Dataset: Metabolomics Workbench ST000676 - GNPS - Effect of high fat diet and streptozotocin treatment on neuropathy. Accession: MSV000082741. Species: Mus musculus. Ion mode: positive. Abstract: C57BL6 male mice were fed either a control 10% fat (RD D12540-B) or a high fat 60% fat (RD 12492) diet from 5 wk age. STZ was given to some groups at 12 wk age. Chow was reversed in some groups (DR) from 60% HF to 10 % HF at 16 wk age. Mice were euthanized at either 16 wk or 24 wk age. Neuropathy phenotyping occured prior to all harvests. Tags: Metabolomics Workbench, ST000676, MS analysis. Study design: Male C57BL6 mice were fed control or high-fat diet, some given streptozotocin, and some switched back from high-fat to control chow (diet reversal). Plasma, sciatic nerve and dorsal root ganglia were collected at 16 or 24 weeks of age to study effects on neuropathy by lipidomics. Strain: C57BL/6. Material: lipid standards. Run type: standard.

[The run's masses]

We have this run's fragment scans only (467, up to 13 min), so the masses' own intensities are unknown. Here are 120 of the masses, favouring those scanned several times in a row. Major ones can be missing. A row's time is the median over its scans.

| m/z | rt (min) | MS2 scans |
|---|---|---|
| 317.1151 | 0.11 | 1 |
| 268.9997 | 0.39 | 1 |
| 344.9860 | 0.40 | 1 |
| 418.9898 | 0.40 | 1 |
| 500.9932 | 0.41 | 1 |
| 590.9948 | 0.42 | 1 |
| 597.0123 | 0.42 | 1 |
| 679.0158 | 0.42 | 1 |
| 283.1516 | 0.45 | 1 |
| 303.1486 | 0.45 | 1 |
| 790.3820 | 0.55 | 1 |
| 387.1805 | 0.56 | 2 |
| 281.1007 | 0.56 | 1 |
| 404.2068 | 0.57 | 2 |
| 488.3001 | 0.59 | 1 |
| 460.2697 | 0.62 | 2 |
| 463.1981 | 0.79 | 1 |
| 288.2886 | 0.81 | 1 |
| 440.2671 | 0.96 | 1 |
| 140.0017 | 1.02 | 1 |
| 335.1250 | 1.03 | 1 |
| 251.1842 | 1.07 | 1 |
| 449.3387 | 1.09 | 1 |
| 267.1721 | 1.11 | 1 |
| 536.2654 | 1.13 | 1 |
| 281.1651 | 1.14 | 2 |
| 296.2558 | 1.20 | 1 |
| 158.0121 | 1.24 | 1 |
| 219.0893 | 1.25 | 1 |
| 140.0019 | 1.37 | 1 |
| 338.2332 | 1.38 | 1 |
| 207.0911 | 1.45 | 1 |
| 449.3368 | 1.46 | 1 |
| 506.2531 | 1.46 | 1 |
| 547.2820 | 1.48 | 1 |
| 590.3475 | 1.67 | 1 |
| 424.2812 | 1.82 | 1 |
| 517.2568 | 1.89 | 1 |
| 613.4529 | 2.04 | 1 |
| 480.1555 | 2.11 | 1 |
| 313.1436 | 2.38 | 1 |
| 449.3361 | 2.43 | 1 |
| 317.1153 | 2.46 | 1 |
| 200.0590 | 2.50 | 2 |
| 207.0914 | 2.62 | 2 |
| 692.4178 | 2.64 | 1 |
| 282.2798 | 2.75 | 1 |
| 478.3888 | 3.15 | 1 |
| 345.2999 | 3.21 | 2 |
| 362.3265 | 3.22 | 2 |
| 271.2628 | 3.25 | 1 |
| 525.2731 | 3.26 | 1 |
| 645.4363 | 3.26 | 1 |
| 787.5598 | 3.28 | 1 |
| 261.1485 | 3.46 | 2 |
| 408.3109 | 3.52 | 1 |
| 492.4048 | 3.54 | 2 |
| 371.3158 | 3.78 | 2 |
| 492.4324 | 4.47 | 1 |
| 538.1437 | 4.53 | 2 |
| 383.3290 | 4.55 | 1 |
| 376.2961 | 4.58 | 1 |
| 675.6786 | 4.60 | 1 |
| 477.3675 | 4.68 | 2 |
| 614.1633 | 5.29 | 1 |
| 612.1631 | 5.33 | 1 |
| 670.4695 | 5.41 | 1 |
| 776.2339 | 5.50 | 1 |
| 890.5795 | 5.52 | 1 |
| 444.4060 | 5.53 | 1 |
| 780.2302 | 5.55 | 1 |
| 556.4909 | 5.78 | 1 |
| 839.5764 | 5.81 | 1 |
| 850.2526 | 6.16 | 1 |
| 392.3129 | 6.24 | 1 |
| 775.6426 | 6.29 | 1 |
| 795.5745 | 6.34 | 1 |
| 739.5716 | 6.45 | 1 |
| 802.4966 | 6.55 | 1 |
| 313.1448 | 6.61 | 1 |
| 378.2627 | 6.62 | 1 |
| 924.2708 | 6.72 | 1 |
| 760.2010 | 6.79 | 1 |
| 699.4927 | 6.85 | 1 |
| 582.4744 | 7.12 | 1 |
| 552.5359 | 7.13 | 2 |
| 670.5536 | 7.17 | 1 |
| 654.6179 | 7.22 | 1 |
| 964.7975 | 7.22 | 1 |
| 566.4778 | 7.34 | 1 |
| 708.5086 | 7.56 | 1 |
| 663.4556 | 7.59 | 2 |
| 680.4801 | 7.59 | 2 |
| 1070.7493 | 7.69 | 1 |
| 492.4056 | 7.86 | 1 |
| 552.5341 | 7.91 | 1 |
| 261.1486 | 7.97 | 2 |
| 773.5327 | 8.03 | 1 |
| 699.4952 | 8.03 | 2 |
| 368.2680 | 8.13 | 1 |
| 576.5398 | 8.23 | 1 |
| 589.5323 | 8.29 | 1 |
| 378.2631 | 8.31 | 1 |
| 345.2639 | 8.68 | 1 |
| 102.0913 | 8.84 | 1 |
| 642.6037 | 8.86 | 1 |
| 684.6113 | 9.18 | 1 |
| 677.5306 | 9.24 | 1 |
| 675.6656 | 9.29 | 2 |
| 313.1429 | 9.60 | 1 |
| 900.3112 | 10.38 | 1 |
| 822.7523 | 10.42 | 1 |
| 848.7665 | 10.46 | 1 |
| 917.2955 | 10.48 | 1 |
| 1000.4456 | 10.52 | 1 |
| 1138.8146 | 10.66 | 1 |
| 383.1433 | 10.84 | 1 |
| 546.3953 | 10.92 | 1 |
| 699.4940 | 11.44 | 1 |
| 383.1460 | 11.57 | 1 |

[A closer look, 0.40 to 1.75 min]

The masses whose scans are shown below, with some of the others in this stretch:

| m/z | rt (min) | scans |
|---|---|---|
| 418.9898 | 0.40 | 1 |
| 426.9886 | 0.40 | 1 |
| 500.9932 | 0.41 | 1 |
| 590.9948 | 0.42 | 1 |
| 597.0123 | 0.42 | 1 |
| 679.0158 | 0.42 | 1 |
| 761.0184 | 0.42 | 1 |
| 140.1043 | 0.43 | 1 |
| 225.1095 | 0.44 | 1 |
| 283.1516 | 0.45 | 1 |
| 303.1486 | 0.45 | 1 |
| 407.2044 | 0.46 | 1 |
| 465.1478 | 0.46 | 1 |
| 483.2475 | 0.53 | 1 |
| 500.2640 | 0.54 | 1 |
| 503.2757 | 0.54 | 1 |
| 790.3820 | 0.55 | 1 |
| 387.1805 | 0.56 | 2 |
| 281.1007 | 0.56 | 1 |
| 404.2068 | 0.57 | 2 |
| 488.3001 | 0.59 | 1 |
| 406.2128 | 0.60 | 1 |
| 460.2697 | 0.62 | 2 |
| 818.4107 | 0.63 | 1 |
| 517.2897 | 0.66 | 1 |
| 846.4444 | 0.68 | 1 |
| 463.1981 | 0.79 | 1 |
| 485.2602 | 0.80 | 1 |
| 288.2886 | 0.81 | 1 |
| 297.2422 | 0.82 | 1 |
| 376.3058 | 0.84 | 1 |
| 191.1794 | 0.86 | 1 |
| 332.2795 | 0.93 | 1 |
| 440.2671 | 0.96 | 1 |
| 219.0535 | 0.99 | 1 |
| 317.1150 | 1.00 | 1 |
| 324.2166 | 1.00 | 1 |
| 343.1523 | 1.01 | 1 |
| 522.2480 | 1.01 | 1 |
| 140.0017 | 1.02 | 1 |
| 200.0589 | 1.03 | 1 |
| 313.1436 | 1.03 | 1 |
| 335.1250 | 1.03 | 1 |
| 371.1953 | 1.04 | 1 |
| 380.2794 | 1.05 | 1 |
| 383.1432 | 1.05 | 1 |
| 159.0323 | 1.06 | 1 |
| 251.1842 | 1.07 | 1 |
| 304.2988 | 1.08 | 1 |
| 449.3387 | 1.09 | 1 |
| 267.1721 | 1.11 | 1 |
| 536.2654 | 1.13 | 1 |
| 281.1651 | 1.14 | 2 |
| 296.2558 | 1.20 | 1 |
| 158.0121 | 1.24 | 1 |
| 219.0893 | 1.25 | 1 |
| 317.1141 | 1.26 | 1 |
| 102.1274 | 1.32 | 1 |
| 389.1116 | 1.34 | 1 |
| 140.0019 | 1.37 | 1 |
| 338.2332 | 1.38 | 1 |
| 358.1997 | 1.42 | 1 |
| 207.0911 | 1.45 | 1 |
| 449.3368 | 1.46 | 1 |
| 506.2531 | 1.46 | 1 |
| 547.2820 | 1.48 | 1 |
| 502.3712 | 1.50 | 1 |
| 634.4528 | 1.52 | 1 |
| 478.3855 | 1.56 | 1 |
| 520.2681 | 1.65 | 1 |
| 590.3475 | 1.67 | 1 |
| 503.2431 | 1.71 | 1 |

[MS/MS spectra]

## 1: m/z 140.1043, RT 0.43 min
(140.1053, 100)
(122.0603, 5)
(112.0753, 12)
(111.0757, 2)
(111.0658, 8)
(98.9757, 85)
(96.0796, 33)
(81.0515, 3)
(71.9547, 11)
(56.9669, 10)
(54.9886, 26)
The ion is C6H15NNaO+. This ion alone may not settle the call.

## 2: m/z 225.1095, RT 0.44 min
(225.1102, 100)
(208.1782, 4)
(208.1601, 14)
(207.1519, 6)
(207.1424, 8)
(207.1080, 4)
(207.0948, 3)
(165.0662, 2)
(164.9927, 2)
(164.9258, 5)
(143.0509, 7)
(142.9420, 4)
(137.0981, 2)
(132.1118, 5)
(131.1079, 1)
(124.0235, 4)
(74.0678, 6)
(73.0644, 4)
Small ions: 132.1118 C5H14N3O+, 131.1079 C7H15O2+. No confident formula. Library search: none.

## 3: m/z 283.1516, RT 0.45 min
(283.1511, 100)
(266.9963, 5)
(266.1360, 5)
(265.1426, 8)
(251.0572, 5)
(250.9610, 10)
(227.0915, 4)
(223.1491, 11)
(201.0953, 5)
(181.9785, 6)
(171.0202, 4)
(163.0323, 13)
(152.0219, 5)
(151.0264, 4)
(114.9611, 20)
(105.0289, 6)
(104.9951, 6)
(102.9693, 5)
Tentative composition C15H23O5+. This spectrum alone may not be enough to confirm it.

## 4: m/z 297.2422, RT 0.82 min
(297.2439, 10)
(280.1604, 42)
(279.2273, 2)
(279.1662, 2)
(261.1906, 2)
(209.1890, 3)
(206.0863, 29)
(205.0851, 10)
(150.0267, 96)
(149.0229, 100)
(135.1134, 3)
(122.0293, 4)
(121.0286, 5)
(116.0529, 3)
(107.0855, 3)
Tentative composition C18H33O3+. This ion alone may not settle the call. Much of the strong signal is not assigned to this ion.

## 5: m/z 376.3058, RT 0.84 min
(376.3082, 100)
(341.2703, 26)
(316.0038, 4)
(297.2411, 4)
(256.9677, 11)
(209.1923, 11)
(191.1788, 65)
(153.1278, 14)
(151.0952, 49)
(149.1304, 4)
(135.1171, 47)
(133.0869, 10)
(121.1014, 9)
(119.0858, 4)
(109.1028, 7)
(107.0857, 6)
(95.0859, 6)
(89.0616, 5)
Tentative composition C20H42NO5+.
Assigned peaks:
  95.0859 C7H11+
  107.0857 C8H11+
  119.0858 C9H11+
  121.1014 C9H13+
  135.1171 C10H15+
  151.0952 C6H15O4+
  153.1278 C10H17O+
  191.1788 C14H23+
  297.2411 C18H33O3+
  341.2703 C20H37O4+
  376.3082 precursor

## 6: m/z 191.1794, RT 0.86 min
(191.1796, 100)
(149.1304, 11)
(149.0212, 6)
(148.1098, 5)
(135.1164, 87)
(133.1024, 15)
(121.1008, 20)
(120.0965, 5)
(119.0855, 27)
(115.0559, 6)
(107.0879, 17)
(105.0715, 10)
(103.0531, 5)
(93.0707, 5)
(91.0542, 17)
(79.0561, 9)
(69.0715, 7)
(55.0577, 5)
The ion is C14H23+. A better scan would help confirm this.
Assigned peaks:
  91.0542 C7H7+
  93.0707 C7H9+
  119.0855 C9H11+
  121.1008 C9H13+
  133.1024 C10H13+
  135.1164 C10H15+
  191.1796 precursor

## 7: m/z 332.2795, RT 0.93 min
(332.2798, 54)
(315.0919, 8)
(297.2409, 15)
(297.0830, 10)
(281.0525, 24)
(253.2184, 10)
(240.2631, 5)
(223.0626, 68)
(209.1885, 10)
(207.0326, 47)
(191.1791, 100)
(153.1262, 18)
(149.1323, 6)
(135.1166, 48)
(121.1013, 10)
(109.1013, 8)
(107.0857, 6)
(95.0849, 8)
Likely siloxane background ion. A better scan would help confirm this.

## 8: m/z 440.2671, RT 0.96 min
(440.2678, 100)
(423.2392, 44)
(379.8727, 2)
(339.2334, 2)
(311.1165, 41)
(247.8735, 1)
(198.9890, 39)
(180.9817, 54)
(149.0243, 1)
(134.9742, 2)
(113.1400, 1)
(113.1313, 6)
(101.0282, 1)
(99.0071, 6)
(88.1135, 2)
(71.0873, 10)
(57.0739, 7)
The ion is C20H42NO7S+. Likely class: Fatty Acyls.
Assigned peaks:
  99.0071 C4H3O3+
  113.1313 C8H17+
  134.9742 C3H3O4S+
  198.9890 C4H7O7S+
  311.1165 C12H23O7S+
  423.2392 C20H39O7S+
  440.2678 precursor

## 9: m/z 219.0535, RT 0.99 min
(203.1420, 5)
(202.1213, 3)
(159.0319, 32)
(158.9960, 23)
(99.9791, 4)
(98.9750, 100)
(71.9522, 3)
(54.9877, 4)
Likely metal adduct ion.

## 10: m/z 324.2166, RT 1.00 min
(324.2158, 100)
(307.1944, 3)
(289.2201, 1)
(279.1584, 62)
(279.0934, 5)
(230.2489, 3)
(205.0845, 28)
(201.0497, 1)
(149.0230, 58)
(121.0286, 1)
The ion is C18H30NO4+. A better scan would help confirm this.
Assigned peaks:
  149.0230 C8H5O3+
  279.1584 C16H23O4+
  324.2158 precursor

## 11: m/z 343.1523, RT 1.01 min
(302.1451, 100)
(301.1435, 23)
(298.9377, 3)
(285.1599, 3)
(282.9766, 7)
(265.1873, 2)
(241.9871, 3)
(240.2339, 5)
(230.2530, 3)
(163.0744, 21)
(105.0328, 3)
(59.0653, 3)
Tentative composition C20H23O5+. Much of the strong signal is not assigned to this ion.

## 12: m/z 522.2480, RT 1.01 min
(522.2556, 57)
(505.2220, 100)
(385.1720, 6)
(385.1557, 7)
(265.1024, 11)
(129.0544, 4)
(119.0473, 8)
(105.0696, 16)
Losses from the precursor: NH3 to 505.2220. Small ions: 105.0696 C8H9+. Tentative formulas, best first: C25H41NNaO7S+ 0.19. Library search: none.

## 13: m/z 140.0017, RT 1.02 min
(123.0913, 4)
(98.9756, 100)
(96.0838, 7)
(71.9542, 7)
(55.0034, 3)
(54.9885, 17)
Likely inorganic or metal-containing ion.

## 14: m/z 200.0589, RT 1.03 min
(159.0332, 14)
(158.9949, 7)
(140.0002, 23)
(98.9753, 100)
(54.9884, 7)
Reads as calcium adduct ion (CaC7H14NO3+).

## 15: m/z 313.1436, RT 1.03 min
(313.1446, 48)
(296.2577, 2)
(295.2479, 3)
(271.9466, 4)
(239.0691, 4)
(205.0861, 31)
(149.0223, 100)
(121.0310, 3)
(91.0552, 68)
Likely Benzyl butyl phthalate, CCCCOC(=O)c1ccccc1C(=O)OCc1ccccc1 or a close isomer (C19H20O4, [M+H]+). Likely class: Benzene and substituted derivatives.
Assigned peaks:
  91.0552 C7H7+
  149.0223 C8H5O3+
  205.0861 C12H13O3+
  313.1446 precursor
Structure candidates for C19H20O4 [M+H]+, most likely first:
  0.45 Benzyl butyl phthalate, CCCCOC(=O)c1ccccc1C(=O)OCc1ccccc1
  0.55 not listed

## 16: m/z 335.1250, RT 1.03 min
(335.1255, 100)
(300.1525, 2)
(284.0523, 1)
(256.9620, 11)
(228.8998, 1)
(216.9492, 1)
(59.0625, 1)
Elutes with scan 15, and together they fit one molecule, C19H20O4, as [M+H]+ there and [M+Na]+ here. So this ion is probably C19H20NaO4+.

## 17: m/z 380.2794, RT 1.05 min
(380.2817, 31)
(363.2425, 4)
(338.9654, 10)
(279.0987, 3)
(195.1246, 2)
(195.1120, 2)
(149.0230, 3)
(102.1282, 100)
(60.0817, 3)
Small ions: 102.1282 C6H16N+. Tentative formulas, best first: C22H38NO4+ 0.91. Top candidate: [M+H]+ of C22H37NO4. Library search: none.

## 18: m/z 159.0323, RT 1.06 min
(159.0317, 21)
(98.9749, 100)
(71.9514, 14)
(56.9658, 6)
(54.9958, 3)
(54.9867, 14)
Likely inorganic or metal-containing ion.

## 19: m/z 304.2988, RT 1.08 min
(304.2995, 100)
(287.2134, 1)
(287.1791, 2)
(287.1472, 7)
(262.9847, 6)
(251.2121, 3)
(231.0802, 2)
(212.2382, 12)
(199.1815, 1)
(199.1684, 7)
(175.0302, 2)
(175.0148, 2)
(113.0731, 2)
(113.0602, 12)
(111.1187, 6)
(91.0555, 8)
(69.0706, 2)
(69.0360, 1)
Tentative composition C21H38N+.

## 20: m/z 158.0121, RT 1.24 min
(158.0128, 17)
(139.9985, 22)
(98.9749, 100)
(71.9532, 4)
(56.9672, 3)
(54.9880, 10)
Likely inorganic or metal-containing ion.

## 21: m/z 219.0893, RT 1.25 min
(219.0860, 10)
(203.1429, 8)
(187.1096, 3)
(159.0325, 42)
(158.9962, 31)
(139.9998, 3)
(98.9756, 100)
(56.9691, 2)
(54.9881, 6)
Likely metal adduct ion.

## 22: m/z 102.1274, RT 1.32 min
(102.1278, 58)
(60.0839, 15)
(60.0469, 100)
Tentative composition C6H16N+.

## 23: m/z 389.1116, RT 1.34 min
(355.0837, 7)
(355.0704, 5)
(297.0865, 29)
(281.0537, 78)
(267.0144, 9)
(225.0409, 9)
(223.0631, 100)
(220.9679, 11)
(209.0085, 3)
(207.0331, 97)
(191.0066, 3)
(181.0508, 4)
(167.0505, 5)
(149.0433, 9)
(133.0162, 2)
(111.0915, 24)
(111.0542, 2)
Likely siloxane background ion.

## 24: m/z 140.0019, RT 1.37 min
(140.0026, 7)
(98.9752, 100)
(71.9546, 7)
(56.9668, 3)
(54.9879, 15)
Likely inorganic or metal-containing ion.

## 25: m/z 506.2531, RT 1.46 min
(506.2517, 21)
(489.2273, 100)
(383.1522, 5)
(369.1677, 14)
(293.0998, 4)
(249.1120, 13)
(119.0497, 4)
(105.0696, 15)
Tentative composition C30H36NO6+.
Assigned peaks:
  105.0696 C8H9+
  249.1120 C14H17O4+
  369.1677 C22H25O5+
  489.2273 C30H33O6+
  506.2517 precursor

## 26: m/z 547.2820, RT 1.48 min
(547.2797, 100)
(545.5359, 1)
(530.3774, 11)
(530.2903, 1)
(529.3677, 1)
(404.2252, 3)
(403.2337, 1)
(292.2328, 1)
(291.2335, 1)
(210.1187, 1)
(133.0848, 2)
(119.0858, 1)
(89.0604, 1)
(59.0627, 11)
Small ions: 119.0858 C9H11+, 89.0604 C4H9O2+. No confident formula. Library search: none.

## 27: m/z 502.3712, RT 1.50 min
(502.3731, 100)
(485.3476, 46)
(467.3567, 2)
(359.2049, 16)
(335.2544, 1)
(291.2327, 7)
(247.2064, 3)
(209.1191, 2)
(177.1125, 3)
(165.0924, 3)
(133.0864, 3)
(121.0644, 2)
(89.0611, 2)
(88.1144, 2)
C27H52NO7+; most likely C27H48O7 as [M+NH4]+. No structure assigned. Likely class: Benzene and substituted derivatives.
Assigned peaks:
  121.0644 C8H9O+
  247.2064 C17H27O+
  359.2049 C18H31O7+
  485.3476 C27H49O7+
  502.3731 precursor
Structure candidates for C27H48O7 [M+NH4]+, most likely first:
  0.13 CCCCCCC(C)(C)c1ccc(OCCOCCOCCOCCOCCOCCO)cc1
  0.12 CCCCCCCCCc1ccc(OCCOCCOCCOCCOCCOCCO)cc1
  0.75 not listed

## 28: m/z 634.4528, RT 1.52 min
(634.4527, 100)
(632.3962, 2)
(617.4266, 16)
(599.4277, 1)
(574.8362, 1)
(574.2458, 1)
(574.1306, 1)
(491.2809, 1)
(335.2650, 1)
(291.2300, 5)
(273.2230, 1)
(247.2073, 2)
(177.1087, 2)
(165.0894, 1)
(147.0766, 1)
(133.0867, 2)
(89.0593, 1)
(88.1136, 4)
[M+NH4]+ of C33H60O10; best candidate, uncertain: Nonoxynol-9, CCCCCCCCCc1ccc(OCCOCCOCCOCCOCCOCCOCCOCCOCCO)cc1. Likely class: Phenol ethers.
Assigned peaks:
  89.0593 C4H9O2+
  133.0867 C6H13O3+
  165.0894 C10H13O2+
  247.2073 C17H27O+
  273.2230 C19H29O+
  291.2300 C19H31O2+
  491.2809 C24H43O10+
  617.4266 C33H61O10+
  634.4527 precursor
Structure candidates for C33H60O10 [M+NH4]+, most likely first:
  0.63 Nonoxynol-9, CCCCCCCCCc1ccc(OCCOCCOCCOCCOCCOCCOCCOCCOCCO)cc1
  0.07 CCC(C)CCC(CC)c1ccc(OCCOCCOCCOCCOCCOCCOCCOCCOCCO)cc1
  0.06 CCC(C)CC(C)(CC)c1ccc(OCCOCCOCCOCCOCCOCCOCCOCCOCCO)cc1
  0.04 CCCCCCC(C)(C)c1ccc(OCCOCCOCCOCCOCCOCCOCCOCCOCCO)cc1
  0.20 not listed

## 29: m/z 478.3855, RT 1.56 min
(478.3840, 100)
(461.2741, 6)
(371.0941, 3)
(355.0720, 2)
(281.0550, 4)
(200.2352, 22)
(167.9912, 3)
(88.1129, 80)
Small ions: 88.1129 C5H14N+. Tentative formulas, best first: C29H52NO4+ 0.18. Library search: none.

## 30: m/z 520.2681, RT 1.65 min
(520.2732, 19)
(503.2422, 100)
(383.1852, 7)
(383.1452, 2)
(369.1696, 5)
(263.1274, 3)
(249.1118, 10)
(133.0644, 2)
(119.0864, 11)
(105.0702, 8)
Tentative composition C31H38NO6+.
Assigned peaks:
  105.0702 C8H9+
  119.0864 C9H11+
  249.1118 C14H17O4+
  369.1696 C22H25O5+
  383.1852 C23H27O5+
  503.2422 C31H35O6+
  520.2732 precursor

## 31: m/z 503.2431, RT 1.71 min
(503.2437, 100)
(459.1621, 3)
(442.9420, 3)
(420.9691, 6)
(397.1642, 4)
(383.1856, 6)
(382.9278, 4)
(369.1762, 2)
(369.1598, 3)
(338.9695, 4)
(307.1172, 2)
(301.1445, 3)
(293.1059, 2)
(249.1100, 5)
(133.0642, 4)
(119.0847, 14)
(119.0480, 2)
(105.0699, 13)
Small ions: 105.0699 C8H9+. No confident formula. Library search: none.

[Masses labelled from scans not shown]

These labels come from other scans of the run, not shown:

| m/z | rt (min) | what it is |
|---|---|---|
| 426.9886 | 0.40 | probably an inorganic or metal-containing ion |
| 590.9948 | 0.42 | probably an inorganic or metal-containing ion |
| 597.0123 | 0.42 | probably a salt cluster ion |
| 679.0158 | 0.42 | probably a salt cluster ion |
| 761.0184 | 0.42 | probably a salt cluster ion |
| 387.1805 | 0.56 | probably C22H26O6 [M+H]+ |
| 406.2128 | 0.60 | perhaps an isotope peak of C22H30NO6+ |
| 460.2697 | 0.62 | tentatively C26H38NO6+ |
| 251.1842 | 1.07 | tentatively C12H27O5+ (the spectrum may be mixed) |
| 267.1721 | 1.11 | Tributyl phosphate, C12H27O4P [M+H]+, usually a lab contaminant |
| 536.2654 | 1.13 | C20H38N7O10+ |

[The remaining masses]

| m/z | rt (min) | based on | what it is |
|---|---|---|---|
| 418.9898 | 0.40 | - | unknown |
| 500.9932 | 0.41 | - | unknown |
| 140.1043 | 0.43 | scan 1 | probably C6H15NNaO+ |
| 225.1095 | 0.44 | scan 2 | unknown |
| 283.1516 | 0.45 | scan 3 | tentatively C15H23O5+ |
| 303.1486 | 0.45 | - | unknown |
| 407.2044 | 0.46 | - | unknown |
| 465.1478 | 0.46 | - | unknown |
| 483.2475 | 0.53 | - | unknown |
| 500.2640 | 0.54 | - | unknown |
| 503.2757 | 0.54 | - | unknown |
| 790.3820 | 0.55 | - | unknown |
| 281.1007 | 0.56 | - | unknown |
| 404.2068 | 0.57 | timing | probably [M+NH4]+ of the molecule that gives 387.1805 (C22H26O6) |
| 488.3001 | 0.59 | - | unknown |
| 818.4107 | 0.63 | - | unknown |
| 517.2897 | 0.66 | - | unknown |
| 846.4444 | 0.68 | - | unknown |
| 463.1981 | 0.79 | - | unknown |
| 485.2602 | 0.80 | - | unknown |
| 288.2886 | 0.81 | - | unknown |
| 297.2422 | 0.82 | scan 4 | tentatively C18H33O3+ (the spectrum may be mixed) |
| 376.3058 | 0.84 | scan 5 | tentatively C20H42NO5+ |
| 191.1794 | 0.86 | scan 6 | probably C14H23+ |
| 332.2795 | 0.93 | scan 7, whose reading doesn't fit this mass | unknown |
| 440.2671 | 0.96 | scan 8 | C20H42NO7S+ |
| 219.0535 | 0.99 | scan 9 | probably a metal adduct ion |
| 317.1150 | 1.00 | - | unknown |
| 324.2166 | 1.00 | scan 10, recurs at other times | probably C18H30NO4+ (perhaps background, or a peak's tail) |
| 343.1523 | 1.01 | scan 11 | tentatively C20H23O5+ (the spectrum may be mixed) |
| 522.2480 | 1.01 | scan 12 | unknown |
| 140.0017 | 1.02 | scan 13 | probably an inorganic or metal-containing ion |
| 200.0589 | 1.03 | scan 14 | probably a calcium adduct ion |
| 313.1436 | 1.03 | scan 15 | likely Benzyl butyl phthalate or an isomer, C19H20O4 [M+H]+, usually a lab contaminant |
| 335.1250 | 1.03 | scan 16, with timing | probably [M+Na]+ of the molecule that gives 313.1436 (likely Benzyl butyl phthalate or an isomer), usually a lab contaminant |
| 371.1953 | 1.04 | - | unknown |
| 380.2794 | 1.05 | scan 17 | unknown |
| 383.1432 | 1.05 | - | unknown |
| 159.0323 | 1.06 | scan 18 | probably an inorganic or metal-containing ion |
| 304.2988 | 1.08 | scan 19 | tentatively C21H38N+ |
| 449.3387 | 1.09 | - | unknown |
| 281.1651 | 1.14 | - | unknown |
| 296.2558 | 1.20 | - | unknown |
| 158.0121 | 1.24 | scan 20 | probably an inorganic or metal-containing ion |
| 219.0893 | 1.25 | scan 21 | probably a metal adduct ion |
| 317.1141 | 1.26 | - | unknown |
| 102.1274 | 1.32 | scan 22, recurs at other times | tentatively C6H16N+ (perhaps background, or a peak's tail) |
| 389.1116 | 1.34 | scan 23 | probably a siloxane background ion |
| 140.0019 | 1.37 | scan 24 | probably an inorganic or metal-containing ion |
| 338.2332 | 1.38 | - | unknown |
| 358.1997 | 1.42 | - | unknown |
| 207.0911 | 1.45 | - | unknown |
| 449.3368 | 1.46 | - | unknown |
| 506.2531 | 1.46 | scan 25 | tentatively C30H36NO6+ |
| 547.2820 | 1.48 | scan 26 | unknown |
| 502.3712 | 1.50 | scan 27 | probably C27H48O7 [M+NH4]+ |
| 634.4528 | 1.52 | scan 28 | tentatively Nonoxynol-9, C33H60O10 [M+NH4]+, usually a lab contaminant |
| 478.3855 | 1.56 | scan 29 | unknown |
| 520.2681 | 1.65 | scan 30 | tentatively C31H38NO6+ |
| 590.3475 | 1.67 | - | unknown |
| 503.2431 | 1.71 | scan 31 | unknown |

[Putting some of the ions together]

- At 0.56 min, 2 masses probably come from one molecule, C22H26O6: 387.1805 [M+H]+ and 404.2068 [M+NH4]+.
- At 1.03 min, 2 masses probably come from one molecule, likely Benzyl butyl phthalate or an isomer (C19H20O4), usually a lab contaminant: 313.1436 [M+H]+ and 335.1250 [M+Na]+.